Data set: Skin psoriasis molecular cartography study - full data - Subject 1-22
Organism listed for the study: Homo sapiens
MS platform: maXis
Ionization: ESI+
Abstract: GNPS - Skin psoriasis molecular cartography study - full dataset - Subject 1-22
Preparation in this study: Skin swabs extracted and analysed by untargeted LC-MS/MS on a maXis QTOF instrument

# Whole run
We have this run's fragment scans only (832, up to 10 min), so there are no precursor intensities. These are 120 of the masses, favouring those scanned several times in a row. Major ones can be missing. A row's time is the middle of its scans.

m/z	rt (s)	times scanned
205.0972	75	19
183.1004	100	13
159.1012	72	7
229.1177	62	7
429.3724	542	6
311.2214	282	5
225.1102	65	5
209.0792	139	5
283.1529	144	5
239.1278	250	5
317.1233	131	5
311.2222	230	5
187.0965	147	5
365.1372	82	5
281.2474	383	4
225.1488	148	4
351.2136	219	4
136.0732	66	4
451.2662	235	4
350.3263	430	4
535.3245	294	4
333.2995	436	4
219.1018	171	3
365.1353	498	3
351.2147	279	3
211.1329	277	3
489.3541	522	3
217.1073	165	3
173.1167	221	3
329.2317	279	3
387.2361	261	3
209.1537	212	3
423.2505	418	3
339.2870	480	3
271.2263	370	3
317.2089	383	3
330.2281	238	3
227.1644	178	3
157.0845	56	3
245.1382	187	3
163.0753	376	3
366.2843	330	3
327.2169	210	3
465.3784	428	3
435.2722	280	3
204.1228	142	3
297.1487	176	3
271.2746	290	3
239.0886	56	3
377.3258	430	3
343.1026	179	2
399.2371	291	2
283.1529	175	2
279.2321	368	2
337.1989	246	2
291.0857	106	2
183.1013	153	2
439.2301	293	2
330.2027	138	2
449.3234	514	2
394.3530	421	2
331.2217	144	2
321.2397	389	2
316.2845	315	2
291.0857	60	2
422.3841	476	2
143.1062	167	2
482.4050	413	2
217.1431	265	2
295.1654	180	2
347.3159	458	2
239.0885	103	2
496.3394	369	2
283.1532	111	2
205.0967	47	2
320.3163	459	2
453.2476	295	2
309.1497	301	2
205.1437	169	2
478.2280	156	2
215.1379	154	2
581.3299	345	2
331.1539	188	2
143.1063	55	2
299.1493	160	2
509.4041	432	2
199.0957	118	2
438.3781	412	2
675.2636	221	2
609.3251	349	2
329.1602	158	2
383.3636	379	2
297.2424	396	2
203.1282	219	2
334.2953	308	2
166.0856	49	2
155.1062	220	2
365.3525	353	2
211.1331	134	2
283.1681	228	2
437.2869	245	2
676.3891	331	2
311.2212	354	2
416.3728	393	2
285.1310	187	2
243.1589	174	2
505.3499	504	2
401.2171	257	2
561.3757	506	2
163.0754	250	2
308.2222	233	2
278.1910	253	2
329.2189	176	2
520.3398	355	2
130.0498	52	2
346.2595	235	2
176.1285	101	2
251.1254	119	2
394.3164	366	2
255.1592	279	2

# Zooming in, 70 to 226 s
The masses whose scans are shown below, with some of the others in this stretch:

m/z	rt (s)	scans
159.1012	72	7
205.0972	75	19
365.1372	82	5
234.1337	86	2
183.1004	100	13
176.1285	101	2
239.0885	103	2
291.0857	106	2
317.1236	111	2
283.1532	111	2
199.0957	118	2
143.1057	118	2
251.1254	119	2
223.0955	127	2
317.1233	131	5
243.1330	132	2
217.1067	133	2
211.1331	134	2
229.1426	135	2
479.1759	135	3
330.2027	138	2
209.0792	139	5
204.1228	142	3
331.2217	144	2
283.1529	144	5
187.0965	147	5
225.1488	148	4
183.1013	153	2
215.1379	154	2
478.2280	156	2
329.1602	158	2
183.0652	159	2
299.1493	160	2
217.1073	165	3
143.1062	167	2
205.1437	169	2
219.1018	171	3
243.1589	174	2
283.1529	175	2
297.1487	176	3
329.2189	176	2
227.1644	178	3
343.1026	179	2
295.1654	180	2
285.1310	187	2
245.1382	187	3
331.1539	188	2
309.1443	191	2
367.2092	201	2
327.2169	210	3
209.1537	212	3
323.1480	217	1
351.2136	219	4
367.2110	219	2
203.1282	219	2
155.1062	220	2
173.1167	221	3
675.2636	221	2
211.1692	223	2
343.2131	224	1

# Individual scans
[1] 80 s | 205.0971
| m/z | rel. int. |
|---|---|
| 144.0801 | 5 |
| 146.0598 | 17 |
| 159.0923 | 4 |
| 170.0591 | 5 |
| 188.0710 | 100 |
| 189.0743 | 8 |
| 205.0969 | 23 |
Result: [M+H]+, C11H12N2O2, NC(Cc1c[nH]c2ccccc12)C(=O)O, Tryptophan [level 2] Ambiguous: O=C(O)CNCc1c[nH]c2ccccc12 fits too. Belongs to Indoles and derivatives.
Peak assignments: 205.0969: precursor; 188.0710: C11H10NO2+ loss of NH3; 170.0591: C11H8NO+ loss of H2O + NH3; 159.0923: C10H11N2+ loss of CH2O2; 146.0598: C9H8NO+ loss of C2H5NO; 144.0801: C10H10N+ loss of CH3NO2

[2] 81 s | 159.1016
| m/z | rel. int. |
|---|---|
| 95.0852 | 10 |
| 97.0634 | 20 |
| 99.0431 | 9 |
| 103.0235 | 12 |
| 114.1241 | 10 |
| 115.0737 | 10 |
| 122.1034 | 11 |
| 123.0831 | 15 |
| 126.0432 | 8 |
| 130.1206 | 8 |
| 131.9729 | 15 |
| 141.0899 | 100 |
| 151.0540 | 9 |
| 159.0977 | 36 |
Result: Likely formula C8H14O3 ([M+H]+, ion C8H15O3+). (p = 0.94).
Peak assignments: 141.0899: C8H13O2+ loss of H2O; 99.0431: C5H7O2+ loss of C3H8O; 97.0634: C6H9O+ loss of C2H6O2; 95.0852: C7H11+ loss of CH2O2 + H2O
Possible structures for C8H14O3 [M+H]+ (probability): 3-[(1S)-1-hydroxybutyl]oxolan-2-one, CCCC(O)C1CCOC1=O 0.05; 4-[(2R)-1-hydroxypropan-2-yl]-3-methyloxolan-2-one, CC(CO)C1COC(=O)C1C 0.03; 7-keto-n-caprylic acid, CC(=O)CCCCCC(=O)O 0.03; other 0.89

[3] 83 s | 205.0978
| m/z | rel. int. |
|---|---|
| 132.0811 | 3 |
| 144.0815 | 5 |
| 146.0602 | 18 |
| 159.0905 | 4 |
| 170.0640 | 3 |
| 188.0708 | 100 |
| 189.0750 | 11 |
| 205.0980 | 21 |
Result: Level 2: Tryptophan | C11H12N2O2 | [M+H]+ | NC(Cc1c[nH]c2ccccc12)C(=O)O Ambiguous: O=C(O)CNCc1c[nH]c2ccccc12 fits too. Belongs to Indoles and derivatives.
Peak assignments: 205.0980: precursor; 188.0708: C11H10NO2+ loss of NH3; 159.0905: C10H11N2+ loss of CH2O2; 146.0602: C9H8NO+ loss of C2H5NO; 144.0815: C10H10N+ loss of CH3NO2; 132.0811: C9H10N+ loss of C2H3NO2

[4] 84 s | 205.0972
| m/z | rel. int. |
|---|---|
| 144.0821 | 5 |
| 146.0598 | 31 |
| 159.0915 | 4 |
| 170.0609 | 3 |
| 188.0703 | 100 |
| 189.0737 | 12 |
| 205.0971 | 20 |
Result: Tryptophan, C11H12N2O2, [M+H]+, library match (level 2). SMILES NC(Cc1c[nH]c2ccccc12)C(=O)O The spectrum does not separate it from O=C(O)CNCc1c[nH]c2ccccc12. Class: Indoles and derivatives.
Peak assignments: 205.0971: precursor; 188.0703: C11H10NO2+ loss of NH3; 170.0609: C11H8NO+ loss of H2O + NH3; 159.0915: C10H11N2+ loss of CH2O2; 146.0598: C9H8NO+ loss of C2H5NO

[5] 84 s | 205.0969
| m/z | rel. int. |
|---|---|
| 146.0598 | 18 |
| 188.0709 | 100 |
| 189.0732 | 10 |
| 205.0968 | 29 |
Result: [M+H]+ of Tryptophan (C11H12N2O2); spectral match. c1[nH]c2ccccc2c1CC(N)C(=O)O Alternative with the same formula: O=C(O)CNCc1c[nH]c2ccccc12. Compound class: Organoheterocyclic compounds / Indoles and derivatives.
Peak assignments: 205.0968: precursor; 188.0709: C11H10NO2+ loss of NH3; 146.0598: C9H8NO+ loss of C2H5NO

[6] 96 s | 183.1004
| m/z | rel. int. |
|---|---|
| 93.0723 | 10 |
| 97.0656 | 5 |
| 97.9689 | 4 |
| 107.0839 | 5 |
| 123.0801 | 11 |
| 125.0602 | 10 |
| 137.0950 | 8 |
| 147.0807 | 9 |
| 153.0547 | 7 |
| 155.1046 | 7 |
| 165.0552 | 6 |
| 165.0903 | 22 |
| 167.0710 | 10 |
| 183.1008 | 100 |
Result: The ion is C10H15O3+. May be an in-source fragment. (p = 1.00).
Peak assignments: 183.1008: precursor; 167.0710: C9H11O3+ loss of CH4; 165.0903: C10H13O2+ loss of H2O; 153.0547: C8H9O3+ loss of C2H6; 147.0807: C10H11O+ loss of 2 H2O; 137.0950: C9H13O+ loss of CH2O2; 125.0602: C7H9O2+ loss of C3H6O; 123.0801: C8H11O+ loss of C2H4O2; 97.0656: C6H9O+ loss of C4H6O2

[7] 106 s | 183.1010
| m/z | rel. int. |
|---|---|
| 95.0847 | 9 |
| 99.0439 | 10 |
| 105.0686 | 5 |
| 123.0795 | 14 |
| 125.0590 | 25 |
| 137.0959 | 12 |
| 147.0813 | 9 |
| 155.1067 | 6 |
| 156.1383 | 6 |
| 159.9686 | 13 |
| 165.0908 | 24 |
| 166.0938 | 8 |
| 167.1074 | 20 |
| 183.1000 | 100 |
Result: Best ion formula, uncertain: C10H15O3+. (p = 0.81).
Peak assignments: 183.1000: precursor; 165.0908: C10H13O2+ loss of H2O; 155.1067: C9H15O2+ loss of CO; 147.0813: C10H11O+ loss of 2 H2O; 137.0959: C9H13O+ loss of CH2O2; 125.0590: C7H9O2+ loss of C3H6O; 123.0795: C8H11O+ loss of C2H4O2; 105.0686: C8H9+ loss of C2H6O3; 99.0439: C5H7O2+ loss of C5H8O; 95.0847: C7H11+ loss of C3H4O3

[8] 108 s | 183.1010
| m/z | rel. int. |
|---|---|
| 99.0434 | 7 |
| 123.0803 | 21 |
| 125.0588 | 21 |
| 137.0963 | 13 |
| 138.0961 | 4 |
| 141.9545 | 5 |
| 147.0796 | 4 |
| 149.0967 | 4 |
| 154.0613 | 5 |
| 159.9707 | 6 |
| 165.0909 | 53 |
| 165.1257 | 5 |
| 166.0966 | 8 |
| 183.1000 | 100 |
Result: The ion is C10H15O3+. (p = 1.00).
Peak assignments: 183.1000: precursor; 165.0909: C10H13O2+ loss of H2O; 147.0796: C10H11O+ loss of 2 H2O; 137.0963: C9H13O+ loss of CH2O2; 125.0588: C7H9O2+ loss of C3H6O; 123.0803: C8H11O+ loss of C2H4O2; 99.0434: C5H7O2+ loss of C5H8O

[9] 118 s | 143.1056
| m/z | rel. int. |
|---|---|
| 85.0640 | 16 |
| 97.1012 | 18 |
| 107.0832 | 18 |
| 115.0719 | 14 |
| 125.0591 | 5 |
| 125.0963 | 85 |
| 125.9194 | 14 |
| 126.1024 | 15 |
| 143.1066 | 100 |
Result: Likely formula C8H14O2 ([M+H]+, ion C8H15O2+). (p = 0.97).
Peak assignments: 143.1066: precursor; 125.0963: C8H13O+ loss of H2O; 97.1012: C7H13+ loss of CH2O2; 85.0640: C5H9O+ loss of C3H6O
Possible structures for C8H14O2 [M+H]+ (probability): gamma-Octanolactone, CCCCC1CCC(=O)O1 0.10; 3,6-Octanedione, CCC(=O)CCC(=O)CC 0.04; 6-methylheptane-2,5-dione, CC(=O)CCC(=O)C(C)C 0.04; 3-methylheptane-2,6-dione, CC(=O)CCC(C)C(C)=O 0.03; 2,5-Octanedione, CCCC(=O)CCC(C)=O 0.03; other 0.76

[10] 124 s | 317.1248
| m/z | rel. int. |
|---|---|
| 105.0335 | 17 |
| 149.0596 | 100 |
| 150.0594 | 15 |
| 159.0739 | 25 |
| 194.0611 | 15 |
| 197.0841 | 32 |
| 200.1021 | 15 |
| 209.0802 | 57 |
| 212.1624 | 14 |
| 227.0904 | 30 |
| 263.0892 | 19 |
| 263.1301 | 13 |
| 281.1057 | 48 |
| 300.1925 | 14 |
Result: Likely formula C14H20O8 ([M+H]+, ion C14H21O8+). This scan alone may not settle the call. (p = 0.72).
Peak assignments: 263.0892: C14H15O5+ loss of 3 H2O; 227.0904: C11H15O5+ loss of C3H6O3; 209.0802: C11H13O4+; 149.0596: C9H9O2+; 105.0335: C7H5O+

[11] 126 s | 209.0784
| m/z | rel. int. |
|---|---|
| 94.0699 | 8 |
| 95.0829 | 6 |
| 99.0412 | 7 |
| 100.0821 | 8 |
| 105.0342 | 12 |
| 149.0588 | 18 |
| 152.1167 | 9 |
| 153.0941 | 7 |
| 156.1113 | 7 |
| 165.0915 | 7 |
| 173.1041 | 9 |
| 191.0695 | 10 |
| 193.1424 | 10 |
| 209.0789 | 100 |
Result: Best ion formula, uncertain: C9H14NaO4+.

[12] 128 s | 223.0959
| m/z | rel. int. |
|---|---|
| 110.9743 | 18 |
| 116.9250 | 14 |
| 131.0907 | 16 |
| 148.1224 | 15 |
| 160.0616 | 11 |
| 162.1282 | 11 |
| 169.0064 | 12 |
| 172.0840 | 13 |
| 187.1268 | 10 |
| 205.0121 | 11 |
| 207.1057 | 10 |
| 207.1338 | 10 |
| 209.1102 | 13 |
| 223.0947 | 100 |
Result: Best ion formula, uncertain: C12H15O4+. This scan alone may not settle the call.

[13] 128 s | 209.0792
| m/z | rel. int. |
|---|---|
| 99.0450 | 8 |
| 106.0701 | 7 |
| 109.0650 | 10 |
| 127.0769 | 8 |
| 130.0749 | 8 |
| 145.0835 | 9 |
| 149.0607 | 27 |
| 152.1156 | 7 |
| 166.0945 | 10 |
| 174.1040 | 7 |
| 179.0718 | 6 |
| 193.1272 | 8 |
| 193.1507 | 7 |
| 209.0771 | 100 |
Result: Best ion formula, uncertain: C9H14NaO4+. This scan alone may not settle the call.

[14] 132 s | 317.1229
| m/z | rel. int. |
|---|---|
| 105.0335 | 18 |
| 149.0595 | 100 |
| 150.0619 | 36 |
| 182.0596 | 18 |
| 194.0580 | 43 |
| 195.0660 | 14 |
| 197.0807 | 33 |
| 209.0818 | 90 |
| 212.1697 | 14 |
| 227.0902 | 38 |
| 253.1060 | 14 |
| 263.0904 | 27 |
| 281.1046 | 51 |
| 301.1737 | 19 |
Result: The ion is C14H21O8+. May be an in-source fragment. (p = 0.98).
Peak assignments: 263.0904: C14H15O5+ loss of 3 H2O; 253.1060: C13H17O5+ loss of CH2O2 + H2O; 227.0902: C11H15O5+ loss of C3H6O3; 209.0818: C11H13O4+; 197.0807: C10H13O4+; 195.0660: C10H11O4+; 194.0580: C10H10O4+•; 149.0595: C9H9O2+; 105.0335: C7H5O+

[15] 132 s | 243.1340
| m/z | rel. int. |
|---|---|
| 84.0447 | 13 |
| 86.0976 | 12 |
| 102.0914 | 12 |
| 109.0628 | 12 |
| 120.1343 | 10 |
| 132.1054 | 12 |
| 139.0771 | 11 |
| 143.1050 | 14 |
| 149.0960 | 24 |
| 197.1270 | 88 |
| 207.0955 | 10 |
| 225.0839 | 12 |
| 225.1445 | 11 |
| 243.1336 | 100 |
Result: Likely formula C11H18N2O4 ([M+H]+, ion C11H19N2O4+).

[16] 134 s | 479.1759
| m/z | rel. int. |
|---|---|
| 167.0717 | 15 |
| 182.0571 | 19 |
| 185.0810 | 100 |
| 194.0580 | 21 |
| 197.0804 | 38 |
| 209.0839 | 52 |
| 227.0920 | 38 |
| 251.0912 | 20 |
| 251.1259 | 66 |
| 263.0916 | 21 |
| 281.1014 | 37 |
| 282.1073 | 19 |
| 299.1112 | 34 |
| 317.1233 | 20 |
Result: [M+H]+ of C20H30O13; probably Kelampayoside A, COc1cc(OC2OC(COC3OCC(O)(CO)C3O)C(O)C(O)C2O)cc(OC)c1OC or a near isomer. (p = 0.86). Class: Organooxygen compounds.
Peak assignments: 317.1233: C14H21O8+; 299.1112: C14H19O7+; 282.1073: C14H18O6+•; 281.1014: C14H17O6+; 263.0916: C14H15O5+; 251.1259: C14H19O4+; 251.0912: C13H15O5+; 227.0920: C11H15O5+; 197.0804: C10H13O4+; 194.0580: C10H10O4+•; 185.0810: C9H13O4+; 182.0571: C9H10O4+•
Possible structures for C20H30O13 [M+H]+ (probability): Kelampayoside A, COc1cc(OC2OC(COC3OCC(O)(CO)C3O)C(O)C(O)C2O)cc(OC)c1OC 0.23; COc1cc(OC2OC(COC3OCC(O)C(O)C3O)C(O)C(O)C2O)cc(OC)c1OC 0.03; other 0.74

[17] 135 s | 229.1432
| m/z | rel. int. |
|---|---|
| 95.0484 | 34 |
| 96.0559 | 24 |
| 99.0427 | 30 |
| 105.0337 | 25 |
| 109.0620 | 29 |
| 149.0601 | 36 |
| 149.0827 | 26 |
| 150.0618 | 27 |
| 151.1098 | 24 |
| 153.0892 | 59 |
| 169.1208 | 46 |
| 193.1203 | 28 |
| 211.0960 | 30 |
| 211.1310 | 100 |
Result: The ion is C12H21O4+.

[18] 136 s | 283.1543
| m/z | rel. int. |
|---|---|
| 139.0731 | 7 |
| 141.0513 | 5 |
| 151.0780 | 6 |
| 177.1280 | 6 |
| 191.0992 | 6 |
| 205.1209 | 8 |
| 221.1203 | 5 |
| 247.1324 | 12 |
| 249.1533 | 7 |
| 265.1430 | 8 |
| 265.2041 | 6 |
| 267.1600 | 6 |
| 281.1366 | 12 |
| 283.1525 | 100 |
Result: Likely formula C15H22O5 ([M+H]+, ion C15H23O5+).

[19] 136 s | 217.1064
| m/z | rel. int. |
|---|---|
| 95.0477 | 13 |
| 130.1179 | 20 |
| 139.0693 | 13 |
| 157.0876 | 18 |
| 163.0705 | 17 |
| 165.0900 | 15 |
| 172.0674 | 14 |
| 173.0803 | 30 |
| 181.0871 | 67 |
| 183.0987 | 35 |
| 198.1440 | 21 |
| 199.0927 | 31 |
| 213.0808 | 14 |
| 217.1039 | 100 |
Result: Not annotated.

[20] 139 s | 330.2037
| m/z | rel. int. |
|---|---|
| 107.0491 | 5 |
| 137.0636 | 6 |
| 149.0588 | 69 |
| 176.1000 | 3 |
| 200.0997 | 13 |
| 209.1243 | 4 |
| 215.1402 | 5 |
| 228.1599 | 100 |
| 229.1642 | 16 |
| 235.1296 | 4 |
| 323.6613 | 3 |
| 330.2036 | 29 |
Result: Best ion formula, uncertain: C18H29NNaO3+. This scan alone may not settle the call. (p = 0.85).
Peak assignments: 330.2036: precursor; 228.1599: C12H22NO3+; 215.1402: C13H20NaO+; 149.0588: C9H9O2+; 107.0491: C7H7O+

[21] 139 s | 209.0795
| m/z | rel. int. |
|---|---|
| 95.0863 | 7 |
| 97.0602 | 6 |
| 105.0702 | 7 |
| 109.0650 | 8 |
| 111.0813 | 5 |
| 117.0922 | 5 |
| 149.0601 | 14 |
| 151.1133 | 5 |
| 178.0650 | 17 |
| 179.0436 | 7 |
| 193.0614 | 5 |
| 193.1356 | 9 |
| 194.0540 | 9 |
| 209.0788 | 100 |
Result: Best ion formula, uncertain: C9H14NaO4+. This scan alone may not settle the call.

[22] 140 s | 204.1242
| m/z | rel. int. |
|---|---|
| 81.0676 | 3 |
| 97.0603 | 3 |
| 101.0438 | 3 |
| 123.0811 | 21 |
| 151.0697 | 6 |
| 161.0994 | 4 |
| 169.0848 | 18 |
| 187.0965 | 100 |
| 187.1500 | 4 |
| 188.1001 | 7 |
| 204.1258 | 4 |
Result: Likely formula C9H14O4 ([M+NH4]+, ion C9H18NO4+). This scan alone may not settle the call. (p = 0.77).
Peak assignments: 187.0965: C9H15O4+ loss of NH3; 169.0848: C9H13O3+ loss of H2O + NH3; 123.0811: C8H11O+

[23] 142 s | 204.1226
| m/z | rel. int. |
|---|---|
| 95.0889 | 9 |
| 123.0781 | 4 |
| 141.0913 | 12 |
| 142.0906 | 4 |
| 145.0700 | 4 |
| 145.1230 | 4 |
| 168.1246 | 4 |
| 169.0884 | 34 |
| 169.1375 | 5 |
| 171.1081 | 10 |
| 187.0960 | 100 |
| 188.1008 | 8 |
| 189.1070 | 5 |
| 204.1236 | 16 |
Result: Likely formula C9H14O4 ([M+NH4]+, ion C9H18NO4+). This scan alone may not settle the call. (p = 0.90).
Peak assignments: 204.1236: precursor; 187.0960: C9H15O4+ loss of NH3; 145.1230: C8H17O2+ loss of CHNO2; 141.0913: C8H13O2+ loss of CH5NO2

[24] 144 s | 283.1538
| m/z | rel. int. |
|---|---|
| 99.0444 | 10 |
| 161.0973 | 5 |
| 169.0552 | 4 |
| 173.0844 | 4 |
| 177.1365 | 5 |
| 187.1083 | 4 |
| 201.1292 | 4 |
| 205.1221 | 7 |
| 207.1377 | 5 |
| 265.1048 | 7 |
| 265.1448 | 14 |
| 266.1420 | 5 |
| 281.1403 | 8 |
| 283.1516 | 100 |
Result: Likely formula C15H22O5 ([M+H]+, ion C15H23O5+).

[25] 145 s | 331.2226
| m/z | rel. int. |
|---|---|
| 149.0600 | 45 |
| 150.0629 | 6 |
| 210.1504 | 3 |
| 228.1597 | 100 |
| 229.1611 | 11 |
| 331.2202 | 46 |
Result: Candidate ion formulas, none certain: C16H31N2O5+ 0.69. If right, neutral C16H30N2O5, [M+H]+. If C16H31N2O5+: assigned product ions: 228.1597 C12H22NO3+, 149.0600 C9H9O2+.

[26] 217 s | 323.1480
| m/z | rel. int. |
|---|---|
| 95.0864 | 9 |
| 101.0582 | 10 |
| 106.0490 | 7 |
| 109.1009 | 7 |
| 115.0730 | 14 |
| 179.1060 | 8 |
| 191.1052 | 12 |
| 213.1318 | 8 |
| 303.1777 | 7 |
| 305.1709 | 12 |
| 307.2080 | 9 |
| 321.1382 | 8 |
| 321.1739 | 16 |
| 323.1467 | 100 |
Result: Best ion formula, uncertain: C15H24NaO6+. The call may need more than this one scan.

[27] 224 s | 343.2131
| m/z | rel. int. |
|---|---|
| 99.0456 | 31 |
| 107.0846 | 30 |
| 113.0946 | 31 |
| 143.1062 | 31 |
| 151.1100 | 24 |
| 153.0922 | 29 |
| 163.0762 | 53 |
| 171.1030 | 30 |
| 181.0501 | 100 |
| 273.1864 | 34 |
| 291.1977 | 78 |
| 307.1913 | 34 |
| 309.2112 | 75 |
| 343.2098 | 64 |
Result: Best ion formula, uncertain: C18H31O6+. This scan alone may not settle the call.

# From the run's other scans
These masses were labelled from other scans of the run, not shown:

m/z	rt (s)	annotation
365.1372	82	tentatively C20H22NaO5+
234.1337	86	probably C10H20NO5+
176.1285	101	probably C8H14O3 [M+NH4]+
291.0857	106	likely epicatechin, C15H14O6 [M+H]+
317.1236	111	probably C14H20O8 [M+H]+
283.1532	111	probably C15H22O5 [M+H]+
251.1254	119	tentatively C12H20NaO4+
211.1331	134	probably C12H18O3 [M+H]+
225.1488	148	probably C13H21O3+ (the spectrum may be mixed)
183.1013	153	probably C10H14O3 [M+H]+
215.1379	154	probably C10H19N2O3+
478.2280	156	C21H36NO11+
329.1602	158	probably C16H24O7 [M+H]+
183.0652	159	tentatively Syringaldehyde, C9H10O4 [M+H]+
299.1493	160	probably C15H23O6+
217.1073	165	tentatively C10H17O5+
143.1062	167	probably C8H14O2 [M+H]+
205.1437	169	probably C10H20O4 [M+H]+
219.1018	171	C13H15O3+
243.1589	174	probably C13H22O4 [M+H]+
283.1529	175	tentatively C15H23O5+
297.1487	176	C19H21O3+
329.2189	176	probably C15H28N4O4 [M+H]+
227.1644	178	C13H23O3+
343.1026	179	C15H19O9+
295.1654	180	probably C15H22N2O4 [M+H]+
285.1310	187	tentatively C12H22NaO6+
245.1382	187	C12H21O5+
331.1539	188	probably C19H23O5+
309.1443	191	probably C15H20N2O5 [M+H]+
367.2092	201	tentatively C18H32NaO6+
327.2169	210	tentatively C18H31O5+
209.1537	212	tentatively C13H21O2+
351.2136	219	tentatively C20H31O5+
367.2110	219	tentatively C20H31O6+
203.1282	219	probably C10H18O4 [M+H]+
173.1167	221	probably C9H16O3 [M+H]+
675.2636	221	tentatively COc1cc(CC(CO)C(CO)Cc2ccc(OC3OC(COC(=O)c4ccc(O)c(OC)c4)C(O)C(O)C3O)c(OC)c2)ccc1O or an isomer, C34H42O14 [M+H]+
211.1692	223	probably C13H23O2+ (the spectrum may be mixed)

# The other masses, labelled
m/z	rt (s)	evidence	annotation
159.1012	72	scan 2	probably C8H14O3 [M+H]+
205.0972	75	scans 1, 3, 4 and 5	putatively Tryptophan or an isomer, C11H12N2O2 [M+H]+
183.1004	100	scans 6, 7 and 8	C10H15O3+
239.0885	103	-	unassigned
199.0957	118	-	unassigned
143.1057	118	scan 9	probably C8H14O2 [M+H]+
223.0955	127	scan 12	tentatively C12H15O4+
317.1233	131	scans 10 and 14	probably C14H20O8 [M+H]+
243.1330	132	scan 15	probably C11H18N2O4 [M+H]+
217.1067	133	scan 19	unassigned
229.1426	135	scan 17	probably C12H21O4+
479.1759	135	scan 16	likely Kelampayoside A or an isomer, C20H30O13 [M+H]+
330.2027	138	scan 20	tentatively C18H29NNaO3+
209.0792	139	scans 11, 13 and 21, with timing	probably [M+Na]+ of the molecule that gives 204.1228 (C9H14O4)
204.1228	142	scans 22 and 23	probably C9H14O4 [M+NH4]+
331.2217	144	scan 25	unassigned
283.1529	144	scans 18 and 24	probably C15H22O5 [M+H]+
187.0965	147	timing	probably [M+H]+ of the molecule that gives 204.1228 (C9H14O4)
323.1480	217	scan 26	tentatively C15H24NaO6+
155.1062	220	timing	probably [M+H-H2O]+ of the molecule that gives 173.1167 (C9H16O3)
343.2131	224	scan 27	tentatively C18H31O6+

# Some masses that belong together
- At 142 s, 3 masses probably come from one molecule, C9H14O4: 204.1228 [M+NH4]+, 187.0965 [M+H]+ and 209.0792 [M+Na]+.
- At 221 s, 2 masses probably come from one molecule, C9H16O3: 173.1167 [M+H]+ and 155.1062 [M+H-H2O]+.